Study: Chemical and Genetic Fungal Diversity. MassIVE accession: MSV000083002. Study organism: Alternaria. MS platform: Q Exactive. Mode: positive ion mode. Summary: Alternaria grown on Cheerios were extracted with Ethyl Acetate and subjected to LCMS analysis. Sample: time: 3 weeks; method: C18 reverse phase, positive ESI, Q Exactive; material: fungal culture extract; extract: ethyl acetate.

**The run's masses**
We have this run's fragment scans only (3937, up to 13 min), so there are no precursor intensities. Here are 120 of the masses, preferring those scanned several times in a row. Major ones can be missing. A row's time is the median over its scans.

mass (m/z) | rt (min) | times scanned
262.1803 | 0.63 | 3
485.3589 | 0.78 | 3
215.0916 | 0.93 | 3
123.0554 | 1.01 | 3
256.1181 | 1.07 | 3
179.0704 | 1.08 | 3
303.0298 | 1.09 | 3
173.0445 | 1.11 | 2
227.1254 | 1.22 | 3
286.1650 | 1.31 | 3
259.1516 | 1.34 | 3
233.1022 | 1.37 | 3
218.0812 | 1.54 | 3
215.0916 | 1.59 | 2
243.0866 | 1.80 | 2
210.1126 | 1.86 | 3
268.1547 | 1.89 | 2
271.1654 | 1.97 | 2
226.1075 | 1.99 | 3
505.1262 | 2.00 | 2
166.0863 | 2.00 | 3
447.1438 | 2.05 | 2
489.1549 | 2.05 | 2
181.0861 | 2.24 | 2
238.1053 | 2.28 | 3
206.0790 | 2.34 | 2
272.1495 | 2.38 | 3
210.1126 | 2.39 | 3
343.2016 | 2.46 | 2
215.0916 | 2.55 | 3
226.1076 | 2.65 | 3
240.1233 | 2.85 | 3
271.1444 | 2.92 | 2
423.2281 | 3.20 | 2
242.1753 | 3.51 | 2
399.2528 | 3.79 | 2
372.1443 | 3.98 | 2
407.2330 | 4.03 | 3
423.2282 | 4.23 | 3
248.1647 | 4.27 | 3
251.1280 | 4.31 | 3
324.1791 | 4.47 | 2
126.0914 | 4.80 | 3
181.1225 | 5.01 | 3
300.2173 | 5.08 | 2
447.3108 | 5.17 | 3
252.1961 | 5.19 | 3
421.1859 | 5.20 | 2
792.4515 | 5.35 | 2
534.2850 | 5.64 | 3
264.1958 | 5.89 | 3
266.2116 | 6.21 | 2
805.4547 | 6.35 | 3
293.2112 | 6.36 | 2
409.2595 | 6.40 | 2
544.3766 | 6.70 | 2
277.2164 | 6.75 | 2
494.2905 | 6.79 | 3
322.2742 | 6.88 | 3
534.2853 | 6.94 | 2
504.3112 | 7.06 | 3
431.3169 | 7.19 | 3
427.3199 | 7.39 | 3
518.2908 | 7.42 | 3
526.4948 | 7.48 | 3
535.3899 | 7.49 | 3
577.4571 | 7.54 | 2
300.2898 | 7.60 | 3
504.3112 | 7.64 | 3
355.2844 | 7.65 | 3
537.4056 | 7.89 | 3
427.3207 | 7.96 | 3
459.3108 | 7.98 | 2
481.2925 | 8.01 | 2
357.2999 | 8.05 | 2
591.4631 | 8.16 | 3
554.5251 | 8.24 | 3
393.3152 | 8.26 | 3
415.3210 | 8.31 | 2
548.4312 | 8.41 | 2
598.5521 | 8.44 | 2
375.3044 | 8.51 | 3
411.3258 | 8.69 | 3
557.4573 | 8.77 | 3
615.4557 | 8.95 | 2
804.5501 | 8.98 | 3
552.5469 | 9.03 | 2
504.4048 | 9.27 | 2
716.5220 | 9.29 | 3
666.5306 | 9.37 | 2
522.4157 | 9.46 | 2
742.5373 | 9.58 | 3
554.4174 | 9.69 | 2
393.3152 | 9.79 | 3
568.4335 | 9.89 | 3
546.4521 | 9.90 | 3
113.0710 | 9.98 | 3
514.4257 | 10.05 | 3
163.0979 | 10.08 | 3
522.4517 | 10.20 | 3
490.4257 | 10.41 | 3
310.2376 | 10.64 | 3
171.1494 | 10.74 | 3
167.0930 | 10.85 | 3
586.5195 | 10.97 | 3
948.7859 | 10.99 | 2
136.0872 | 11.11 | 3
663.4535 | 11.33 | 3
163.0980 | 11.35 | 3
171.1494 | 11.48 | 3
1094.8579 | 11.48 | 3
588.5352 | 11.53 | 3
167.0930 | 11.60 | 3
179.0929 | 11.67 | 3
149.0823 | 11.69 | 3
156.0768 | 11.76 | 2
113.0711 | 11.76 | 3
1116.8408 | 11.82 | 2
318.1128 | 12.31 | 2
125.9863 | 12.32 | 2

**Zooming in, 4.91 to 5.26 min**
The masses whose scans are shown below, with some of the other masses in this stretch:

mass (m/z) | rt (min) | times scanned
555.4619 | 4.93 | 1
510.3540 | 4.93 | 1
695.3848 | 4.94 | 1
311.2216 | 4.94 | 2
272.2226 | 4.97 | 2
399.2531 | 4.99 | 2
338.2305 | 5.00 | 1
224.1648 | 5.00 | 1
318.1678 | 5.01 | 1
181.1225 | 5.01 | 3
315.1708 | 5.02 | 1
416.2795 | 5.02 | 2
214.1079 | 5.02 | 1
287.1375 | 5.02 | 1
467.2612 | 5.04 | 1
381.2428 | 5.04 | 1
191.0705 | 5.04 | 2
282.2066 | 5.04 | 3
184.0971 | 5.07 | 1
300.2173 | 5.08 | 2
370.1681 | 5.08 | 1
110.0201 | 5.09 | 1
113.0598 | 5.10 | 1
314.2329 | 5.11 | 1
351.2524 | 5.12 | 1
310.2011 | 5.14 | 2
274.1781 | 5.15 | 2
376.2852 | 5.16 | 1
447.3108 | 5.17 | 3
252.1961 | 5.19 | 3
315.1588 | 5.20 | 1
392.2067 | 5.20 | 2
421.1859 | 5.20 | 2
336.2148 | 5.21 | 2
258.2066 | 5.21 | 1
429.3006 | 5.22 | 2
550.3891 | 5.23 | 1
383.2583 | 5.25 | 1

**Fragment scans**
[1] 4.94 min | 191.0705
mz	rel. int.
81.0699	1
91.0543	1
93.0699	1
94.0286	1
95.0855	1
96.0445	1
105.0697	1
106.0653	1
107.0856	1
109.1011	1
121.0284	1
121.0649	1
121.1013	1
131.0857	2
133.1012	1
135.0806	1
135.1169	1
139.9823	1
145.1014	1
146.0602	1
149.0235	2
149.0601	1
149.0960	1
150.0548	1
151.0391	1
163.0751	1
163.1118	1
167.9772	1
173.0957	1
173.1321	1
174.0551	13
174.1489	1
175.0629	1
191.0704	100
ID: Probably not a sample metabolite as such: calcium adduct ion, CaC5H15N2O3+.

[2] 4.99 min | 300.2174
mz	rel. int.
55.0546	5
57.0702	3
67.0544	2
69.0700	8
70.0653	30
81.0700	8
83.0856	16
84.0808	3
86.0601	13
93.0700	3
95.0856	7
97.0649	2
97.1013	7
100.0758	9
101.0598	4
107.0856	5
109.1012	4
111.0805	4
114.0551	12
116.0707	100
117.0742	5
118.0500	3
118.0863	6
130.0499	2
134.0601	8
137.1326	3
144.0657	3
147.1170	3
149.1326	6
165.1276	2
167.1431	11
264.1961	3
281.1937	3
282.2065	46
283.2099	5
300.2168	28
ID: C16H30NO4+; most likely C16H29NO4 as [M+H]+. No structure assigned.
Peaks:
  300.2168 C16H30NO4+ precursor
  282.2065 C16H28NO3+ (H2O lost)
  167.1431 C11H19O+
  149.1326 C11H17+
  134.0601 C8H8NO+
  118.0863 C5H12NO2+
  116.0707 C5H10NO2+
  114.0551 C5H8NO2+
  111.0805 C7H11O+
  109.1012 C8H13+
  107.0856 C8H11+
  100.0758 C5H10NO+
  97.1013 C7H13+
  95.0856 C7H11+
  86.0601 C4H8NO+
  83.0856 C6H11+
  81.0700 C6H9+
  70.0653 C4H8N+
  69.0700 C5H9+
  55.0546 C4H7+
Chance of each structure for C16H29NO4 [M+H]+:
  9% 3-hydroxyundecanoyl proline, CCCCCCCCC(O)CC(=O)N1CCCC1C(=O)O (in silico)
  91% none of these

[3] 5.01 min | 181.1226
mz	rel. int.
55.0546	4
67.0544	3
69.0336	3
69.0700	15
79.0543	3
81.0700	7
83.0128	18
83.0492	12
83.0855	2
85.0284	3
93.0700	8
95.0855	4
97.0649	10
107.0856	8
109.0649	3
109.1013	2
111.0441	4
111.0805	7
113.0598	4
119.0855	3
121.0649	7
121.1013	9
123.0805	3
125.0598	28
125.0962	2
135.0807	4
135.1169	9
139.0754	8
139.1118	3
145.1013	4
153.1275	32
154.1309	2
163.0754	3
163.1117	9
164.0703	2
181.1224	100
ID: The ion is C11H17O2+.
Peaks:
  181.1224 C11H17O2+ precursor
  163.1117 C11H15O+ (H2O lost)
  153.1275 C10H17O+ (CO lost)
  145.1013 C11H13+ (2 H2O lost)
  139.1118 C9H15O+ (C2H2O lost)
  139.0754 C8H11O2+ (C3H6 lost)
  135.1169 C10H15+ (CH2O2 lost)
  135.0807 C9H11O+ (C2H6O lost)
  125.0962 C8H13O+ (C3H4O lost)
  125.0598 C7H9O2+ (C4H8 lost)
  123.0805 C8H11O+ (C3H6O lost)
  121.1013 C9H13+ (C2H4O2 lost)
  121.0649 C8H9O+ (C3H8O lost)
  119.0855 C9H11+ (C2H6O2 lost)
  113.0598 C6H9O2+ (C5H8 lost)
  111.0805 C7H11O+ (C4H6O lost)
  111.0441 C6H7O2+ (C5H10 lost)
  109.1013 C8H13+ (C3H4O2 lost)
  109.0649 C7H9O+ (C4H8O lost)
  107.0856 C8H11+ (C3H6O2 lost)
  97.0649 C6H9O+ (C5H8O lost)
  95.0855 C7H11+ (C4H6O2 lost)
  93.0700 C7H9+ (C4H8O2 lost)
  85.0284 C4H5O2+ (C7H12 lost)
  83.0855 C6H11+ (C5H6O2 lost)
  83.0492 C5H7O+ (C6H10O lost)
  83.0128 C4H3O2+ (C7H14 lost)
  81.0700 C6H9+
  79.0543 C6H7+
  69.0700 C5H9+
  69.0336 C4H5O+
  67.0544 C5H7+
  55.0546 C4H7+

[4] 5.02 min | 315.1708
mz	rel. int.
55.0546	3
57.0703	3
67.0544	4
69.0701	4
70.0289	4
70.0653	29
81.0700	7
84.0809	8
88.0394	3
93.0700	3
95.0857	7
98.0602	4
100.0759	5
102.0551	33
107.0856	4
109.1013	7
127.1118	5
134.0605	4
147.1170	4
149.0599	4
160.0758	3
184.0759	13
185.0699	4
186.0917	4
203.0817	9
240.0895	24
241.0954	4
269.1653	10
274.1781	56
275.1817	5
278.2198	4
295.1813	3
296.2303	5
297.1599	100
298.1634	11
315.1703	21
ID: C18H23N2O3+; most likely C18H22N2O3 as [M+H]+. No structure assigned.
Peaks:
  315.1703 C18H23N2O3+ precursor
  297.1599 C18H21N2O2+ (H2O lost)
  269.1653 C17H21N2O+ (CH2O2 lost)
  240.0895 C14H12N2O2+•
  203.0817 C11H11N2O2+
  186.0917 C12H12NO+
  184.0759 C12H10NO+
  127.1118 C8H15O+
  109.1013 C8H13+
  102.0551 C4H8NO2+
  100.0759 C5H10NO+
  98.0602 C5H8NO+
  95.0857 C7H11+
  84.0809 C5H10N+
  81.0700 C6H9+
  70.0653 C4H8N+
  69.0701 C5H9+

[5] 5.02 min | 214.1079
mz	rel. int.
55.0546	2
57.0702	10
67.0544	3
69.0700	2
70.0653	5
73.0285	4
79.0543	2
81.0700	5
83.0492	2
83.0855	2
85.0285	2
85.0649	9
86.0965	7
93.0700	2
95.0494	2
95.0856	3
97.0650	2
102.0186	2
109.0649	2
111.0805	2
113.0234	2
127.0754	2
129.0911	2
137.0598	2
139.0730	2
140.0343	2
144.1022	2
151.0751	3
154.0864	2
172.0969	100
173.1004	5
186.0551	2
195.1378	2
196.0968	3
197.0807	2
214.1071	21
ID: The ion is C10H16NO4+.
Peaks:
  214.1071 C10H16NO4+ precursor
  172.0969 C8H14NO3+ (C2H2O lost)
  86.0965 C5H12N+
  85.0649 C5H9O+
  81.0700 C6H9+
  73.0285 C3H5O2+
  70.0653 C4H8N+
  57.0702 C4H9+

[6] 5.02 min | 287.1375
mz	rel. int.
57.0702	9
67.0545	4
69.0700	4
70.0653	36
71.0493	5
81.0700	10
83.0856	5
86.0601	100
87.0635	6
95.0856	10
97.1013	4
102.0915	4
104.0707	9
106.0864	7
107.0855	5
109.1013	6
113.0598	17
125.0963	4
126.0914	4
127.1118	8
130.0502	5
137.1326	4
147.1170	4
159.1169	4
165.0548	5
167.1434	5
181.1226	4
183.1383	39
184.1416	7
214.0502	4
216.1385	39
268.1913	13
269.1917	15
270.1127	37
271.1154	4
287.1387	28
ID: Small ions: 167.1434 C11H19O+, 130.0502 C5H8NO3+, 127.1118 C8H15O+, 113.0598 C6H9O2+, 109.1013 C8H13+, 106.0864 C4H12NO2+, 104.0707 C4H10NO2+, 95.0856 C7H11+, 86.0601 C4H8NO+, 83.0856 C6H11+, 81.0700 C6H9+, 71.0493 C4H7O+, 70.0653 C4H8N+, 57.0702 C4H9+. Often a marker: 70.0653 (proline immonium); isomers are possible. No formula scored well. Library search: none.

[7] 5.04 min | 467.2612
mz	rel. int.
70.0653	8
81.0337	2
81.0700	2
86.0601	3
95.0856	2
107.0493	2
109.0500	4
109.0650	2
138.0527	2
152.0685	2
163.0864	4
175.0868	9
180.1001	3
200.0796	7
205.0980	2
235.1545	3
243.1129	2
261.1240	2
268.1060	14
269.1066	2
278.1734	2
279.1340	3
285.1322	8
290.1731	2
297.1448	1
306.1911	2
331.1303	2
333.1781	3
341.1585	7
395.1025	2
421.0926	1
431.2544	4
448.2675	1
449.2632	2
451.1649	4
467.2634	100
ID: Small ions: 109.0650 C7H9O+, 109.0500 C3H9O4+, 107.0493 C7H7O+, 95.0856 C7H11+, 86.0601 C4H8NO+, 81.0700 C6H9+, 81.0337 C5H5O+, 70.0653 C4H8N+. Often a marker: 70.0653 (proline immonium); isomers are possible. No formula scored well. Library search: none.

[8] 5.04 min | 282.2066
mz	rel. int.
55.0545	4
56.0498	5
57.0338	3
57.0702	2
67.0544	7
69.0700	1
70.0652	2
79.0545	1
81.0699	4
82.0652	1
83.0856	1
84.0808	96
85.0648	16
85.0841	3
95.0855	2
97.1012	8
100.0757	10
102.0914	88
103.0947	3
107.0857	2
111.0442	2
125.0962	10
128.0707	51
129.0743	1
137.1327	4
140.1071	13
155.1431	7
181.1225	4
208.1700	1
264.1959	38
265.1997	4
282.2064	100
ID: The ion is C16H28NO3+. Class: Pyrrolidines.
Peaks:
  282.2064 C16H28NO3+ precursor
  264.1959 C16H26NO2+ (H2O lost)
  155.1431 C10H19O+
  140.1071 C8H14NO+
  137.1327 C10H17+
  128.0707 C6H10NO2+
  125.0962 C8H13O+
  102.0914 C5H12NO+
  100.0757 C5H10NO+
  97.1012 C7H13+
  85.0648 C5H9O+
  84.0808 C5H10N+
  67.0544 C5H7+
  56.0498 C3H6N+

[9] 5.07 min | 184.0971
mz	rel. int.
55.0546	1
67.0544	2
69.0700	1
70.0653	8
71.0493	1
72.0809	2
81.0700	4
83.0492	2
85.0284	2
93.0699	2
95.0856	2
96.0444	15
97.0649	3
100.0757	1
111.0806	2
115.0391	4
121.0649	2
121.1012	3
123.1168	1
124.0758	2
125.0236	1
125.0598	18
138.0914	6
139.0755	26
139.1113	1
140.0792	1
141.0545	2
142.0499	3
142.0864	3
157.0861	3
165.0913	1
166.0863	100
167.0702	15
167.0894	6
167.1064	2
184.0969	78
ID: The ion is C9H14NO3+.
Peaks:
  184.0969 C9H14NO3+ precursor
  167.0702 C9H11O3+ (NH3 lost)
  166.0863 C9H12NO2+ (H2O lost)
  139.0755 C8H11O2+ (CH3NO lost)
  138.0914 C8H12NO+ (CH2O2 lost)
  125.0598 C7H9O2+ (C2H5NO lost)
  96.0444 C5H6NO+ (C4H8O2 lost)
  70.0653 C4H8N+

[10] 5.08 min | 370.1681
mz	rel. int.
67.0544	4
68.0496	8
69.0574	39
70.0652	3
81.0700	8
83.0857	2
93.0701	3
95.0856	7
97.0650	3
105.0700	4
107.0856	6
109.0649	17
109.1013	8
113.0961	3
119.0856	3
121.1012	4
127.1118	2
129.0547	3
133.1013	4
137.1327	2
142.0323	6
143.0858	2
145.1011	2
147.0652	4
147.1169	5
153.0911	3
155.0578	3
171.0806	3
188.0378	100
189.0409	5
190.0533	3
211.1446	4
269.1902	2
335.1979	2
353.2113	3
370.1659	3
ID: Ranked ion formulas (unconfirmed): C18H28NO5S+ 0.67. Top candidate: [M+H]+ of C18H27NO5S. If C18H28NO5S+: assigned ions: 188.0378 C7H10NO3S+, 147.1169 C11H15+, 147.0652 C6H11O4+, 142.0323 C6H8NOS+, 109.1013 C8H13+, 109.0649 C7H9O+, 107.0856 C8H11+, 95.0856 C7H11+, 81.0700 C6H9+, 68.0496 C4H6N+, 67.0544 C5H7+. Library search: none.

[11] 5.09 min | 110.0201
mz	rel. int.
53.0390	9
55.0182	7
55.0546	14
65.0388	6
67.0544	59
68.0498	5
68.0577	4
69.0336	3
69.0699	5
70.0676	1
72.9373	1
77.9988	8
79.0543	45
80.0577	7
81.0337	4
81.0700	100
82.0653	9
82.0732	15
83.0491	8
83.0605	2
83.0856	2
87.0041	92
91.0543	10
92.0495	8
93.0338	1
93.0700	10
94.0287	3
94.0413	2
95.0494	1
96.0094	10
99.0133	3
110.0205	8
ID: Small ions: 65.0388 C5H5+, 55.0182 C3H3O+. No formula scored well. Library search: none.

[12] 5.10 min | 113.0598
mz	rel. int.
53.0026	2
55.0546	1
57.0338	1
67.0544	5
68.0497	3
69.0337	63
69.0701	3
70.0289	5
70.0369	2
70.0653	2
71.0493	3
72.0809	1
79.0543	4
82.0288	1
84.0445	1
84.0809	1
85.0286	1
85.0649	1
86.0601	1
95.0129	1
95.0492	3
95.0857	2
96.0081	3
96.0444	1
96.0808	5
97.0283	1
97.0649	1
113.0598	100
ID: [M+H-H2O]+ of C6H10O3; best candidate, uncertain: (Hydroxyethyl)methacrylate, C=C(C)C(=O)OCCO.
Peaks:
  113.0598 C6H9O2+ precursor
  95.0492 C6H7O+ (H2O lost)
  71.0493 C4H7O+ (C2H2O lost)
  69.0701 C5H9+ (CO2 lost)
  69.0337 C4H5O+ (C2H4O lost)
  67.0544 C5H7+ (CH2O2 lost)
Chance of each structure for C6H10O3 [M+H-H2O]+:
  67% (Hydroxyethyl)methacrylate, C=C(C)C(=O)OCCO
  33% none of these

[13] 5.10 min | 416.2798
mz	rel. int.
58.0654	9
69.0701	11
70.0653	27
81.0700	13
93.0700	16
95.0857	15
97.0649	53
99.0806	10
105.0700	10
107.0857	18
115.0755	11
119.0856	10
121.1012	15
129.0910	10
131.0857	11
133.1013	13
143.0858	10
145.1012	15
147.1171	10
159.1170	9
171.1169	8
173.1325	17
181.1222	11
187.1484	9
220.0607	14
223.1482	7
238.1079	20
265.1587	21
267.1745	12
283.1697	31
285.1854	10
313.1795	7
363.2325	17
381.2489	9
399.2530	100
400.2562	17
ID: The ion is C25H38NO4+.
Peaks:
  399.2530 C25H35O4+ (NH3 lost)
  363.2325 C25H31O2+ (2 H2O + NH3 lost)
  313.1795 C20H25O3+
  285.1854 C19H25O2+
  283.1697 C19H23O2+
  267.1745 C19H23O+
  238.1079 C12H16NO4+
  223.1482 C17H19+
  220.0607 C11H10NO4+
  187.1484 C14H19+
  181.1222 C11H17O2+
  173.1325 C13H17+
  171.1169 C13H15+
  159.1170 C12H15+
  147.1171 C11H15+
  145.1012 C11H13+
  143.0858 C11H11+
  133.1013 C10H13+
  131.0857 C10H11+
  129.0910 C7H13O2+
  121.1012 C9H13+
  119.0856 C9H11+
  115.0755 C6H11O2+
  107.0857 C8H11+
  105.0700 C8H9+
  99.0806 C6H11O+
  97.0649 C6H9O+
  95.0857 C7H11+
  93.0700 C7H9+
  81.0700 C6H9+
  69.0701 C5H9+

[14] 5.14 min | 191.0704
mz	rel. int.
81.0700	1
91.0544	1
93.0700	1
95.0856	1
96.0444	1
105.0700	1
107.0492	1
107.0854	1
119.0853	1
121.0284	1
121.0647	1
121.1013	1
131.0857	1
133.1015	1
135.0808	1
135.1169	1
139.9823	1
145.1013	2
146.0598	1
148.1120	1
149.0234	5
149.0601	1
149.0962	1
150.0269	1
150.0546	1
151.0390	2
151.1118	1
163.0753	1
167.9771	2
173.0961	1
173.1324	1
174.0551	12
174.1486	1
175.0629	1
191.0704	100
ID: Probably not a sample metabolite as such: calcium adduct ion, CaC5H15N2O3+.

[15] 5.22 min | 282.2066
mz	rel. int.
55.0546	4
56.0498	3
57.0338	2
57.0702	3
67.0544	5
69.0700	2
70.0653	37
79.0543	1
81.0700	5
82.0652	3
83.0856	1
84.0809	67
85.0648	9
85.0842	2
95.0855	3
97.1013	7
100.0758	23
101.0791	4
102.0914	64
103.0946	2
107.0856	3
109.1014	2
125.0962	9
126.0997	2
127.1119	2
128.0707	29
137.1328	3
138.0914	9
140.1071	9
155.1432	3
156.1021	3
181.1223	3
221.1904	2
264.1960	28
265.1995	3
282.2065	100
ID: C16H28NO3+; most likely C16H27NO3 as [M+H]+. No structure assigned.
Peaks:
  282.2065 C16H28NO3+ precursor
  264.1960 C16H26NO2+ (H2O lost)
  181.1223 C11H17O2+
  156.1021 C8H14NO2+
  155.1432 C10H19O+
  140.1071 C8H14NO+
  138.0914 C8H12NO+
  137.1328 C10H17+
  128.0707 C6H10NO2+
  125.0962 C8H13O+
  107.0856 C8H11+
  102.0914 C5H12NO+
  100.0758 C5H10NO+
  97.1013 C7H13+
  95.0855 C7H11+
  85.0648 C5H9O+
  84.0809 C5H10N+
  82.0652 C5H8N+
  81.0700 C6H9+
  70.0653 C4H8N+
  67.0544 C5H7+
  57.0702 C4H9+
  56.0498 C3H6N+
  55.0546 C4H7+
Chance of each structure for C16H27NO3 [M+H]+:
  25% CC=CCCCCC(=O)C(C)C(=O)N1CCCC1CO
  75% none of these

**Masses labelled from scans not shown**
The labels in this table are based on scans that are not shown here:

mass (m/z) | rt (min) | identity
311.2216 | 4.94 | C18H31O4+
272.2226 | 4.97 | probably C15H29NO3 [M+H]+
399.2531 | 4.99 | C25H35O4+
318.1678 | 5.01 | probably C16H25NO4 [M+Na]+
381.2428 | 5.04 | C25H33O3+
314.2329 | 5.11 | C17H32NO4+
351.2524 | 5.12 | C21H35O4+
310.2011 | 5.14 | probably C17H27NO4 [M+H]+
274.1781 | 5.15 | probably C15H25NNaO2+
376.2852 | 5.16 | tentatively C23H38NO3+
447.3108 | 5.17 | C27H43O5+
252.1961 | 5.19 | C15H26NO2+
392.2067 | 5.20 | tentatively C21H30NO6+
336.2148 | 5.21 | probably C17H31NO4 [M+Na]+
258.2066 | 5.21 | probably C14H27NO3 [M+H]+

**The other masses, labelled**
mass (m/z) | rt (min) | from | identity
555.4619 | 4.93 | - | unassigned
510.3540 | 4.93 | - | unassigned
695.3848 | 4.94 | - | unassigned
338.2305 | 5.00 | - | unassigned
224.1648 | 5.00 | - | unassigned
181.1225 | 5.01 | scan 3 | C11H17O2+
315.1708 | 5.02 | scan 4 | probably C18H22N2O3 [M+H]+
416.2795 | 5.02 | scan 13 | C25H38NO4+
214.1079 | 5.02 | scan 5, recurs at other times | C10H16NO4+ (perhaps background, or a peak's tail)
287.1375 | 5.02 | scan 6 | unassigned
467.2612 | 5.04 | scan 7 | unassigned
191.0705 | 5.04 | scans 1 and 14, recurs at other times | probably a calcium adduct ion (perhaps background, or a peak's tail)
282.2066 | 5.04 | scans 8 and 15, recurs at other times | probably C16H27NO3 [M+H]+ (perhaps background, or a peak's tail)
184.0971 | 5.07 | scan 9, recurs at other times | C9H14NO3+ (perhaps background, or a peak's tail)
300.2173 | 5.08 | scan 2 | probably C16H29NO4 [M+H]+
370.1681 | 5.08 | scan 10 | unassigned
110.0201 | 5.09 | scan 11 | unassigned
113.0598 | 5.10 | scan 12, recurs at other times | tentatively (Hydroxyethyl)methacrylate, C6H10O3 [M+H-H2O]+, usually a lab contaminant (perhaps background, or a peak's tail)
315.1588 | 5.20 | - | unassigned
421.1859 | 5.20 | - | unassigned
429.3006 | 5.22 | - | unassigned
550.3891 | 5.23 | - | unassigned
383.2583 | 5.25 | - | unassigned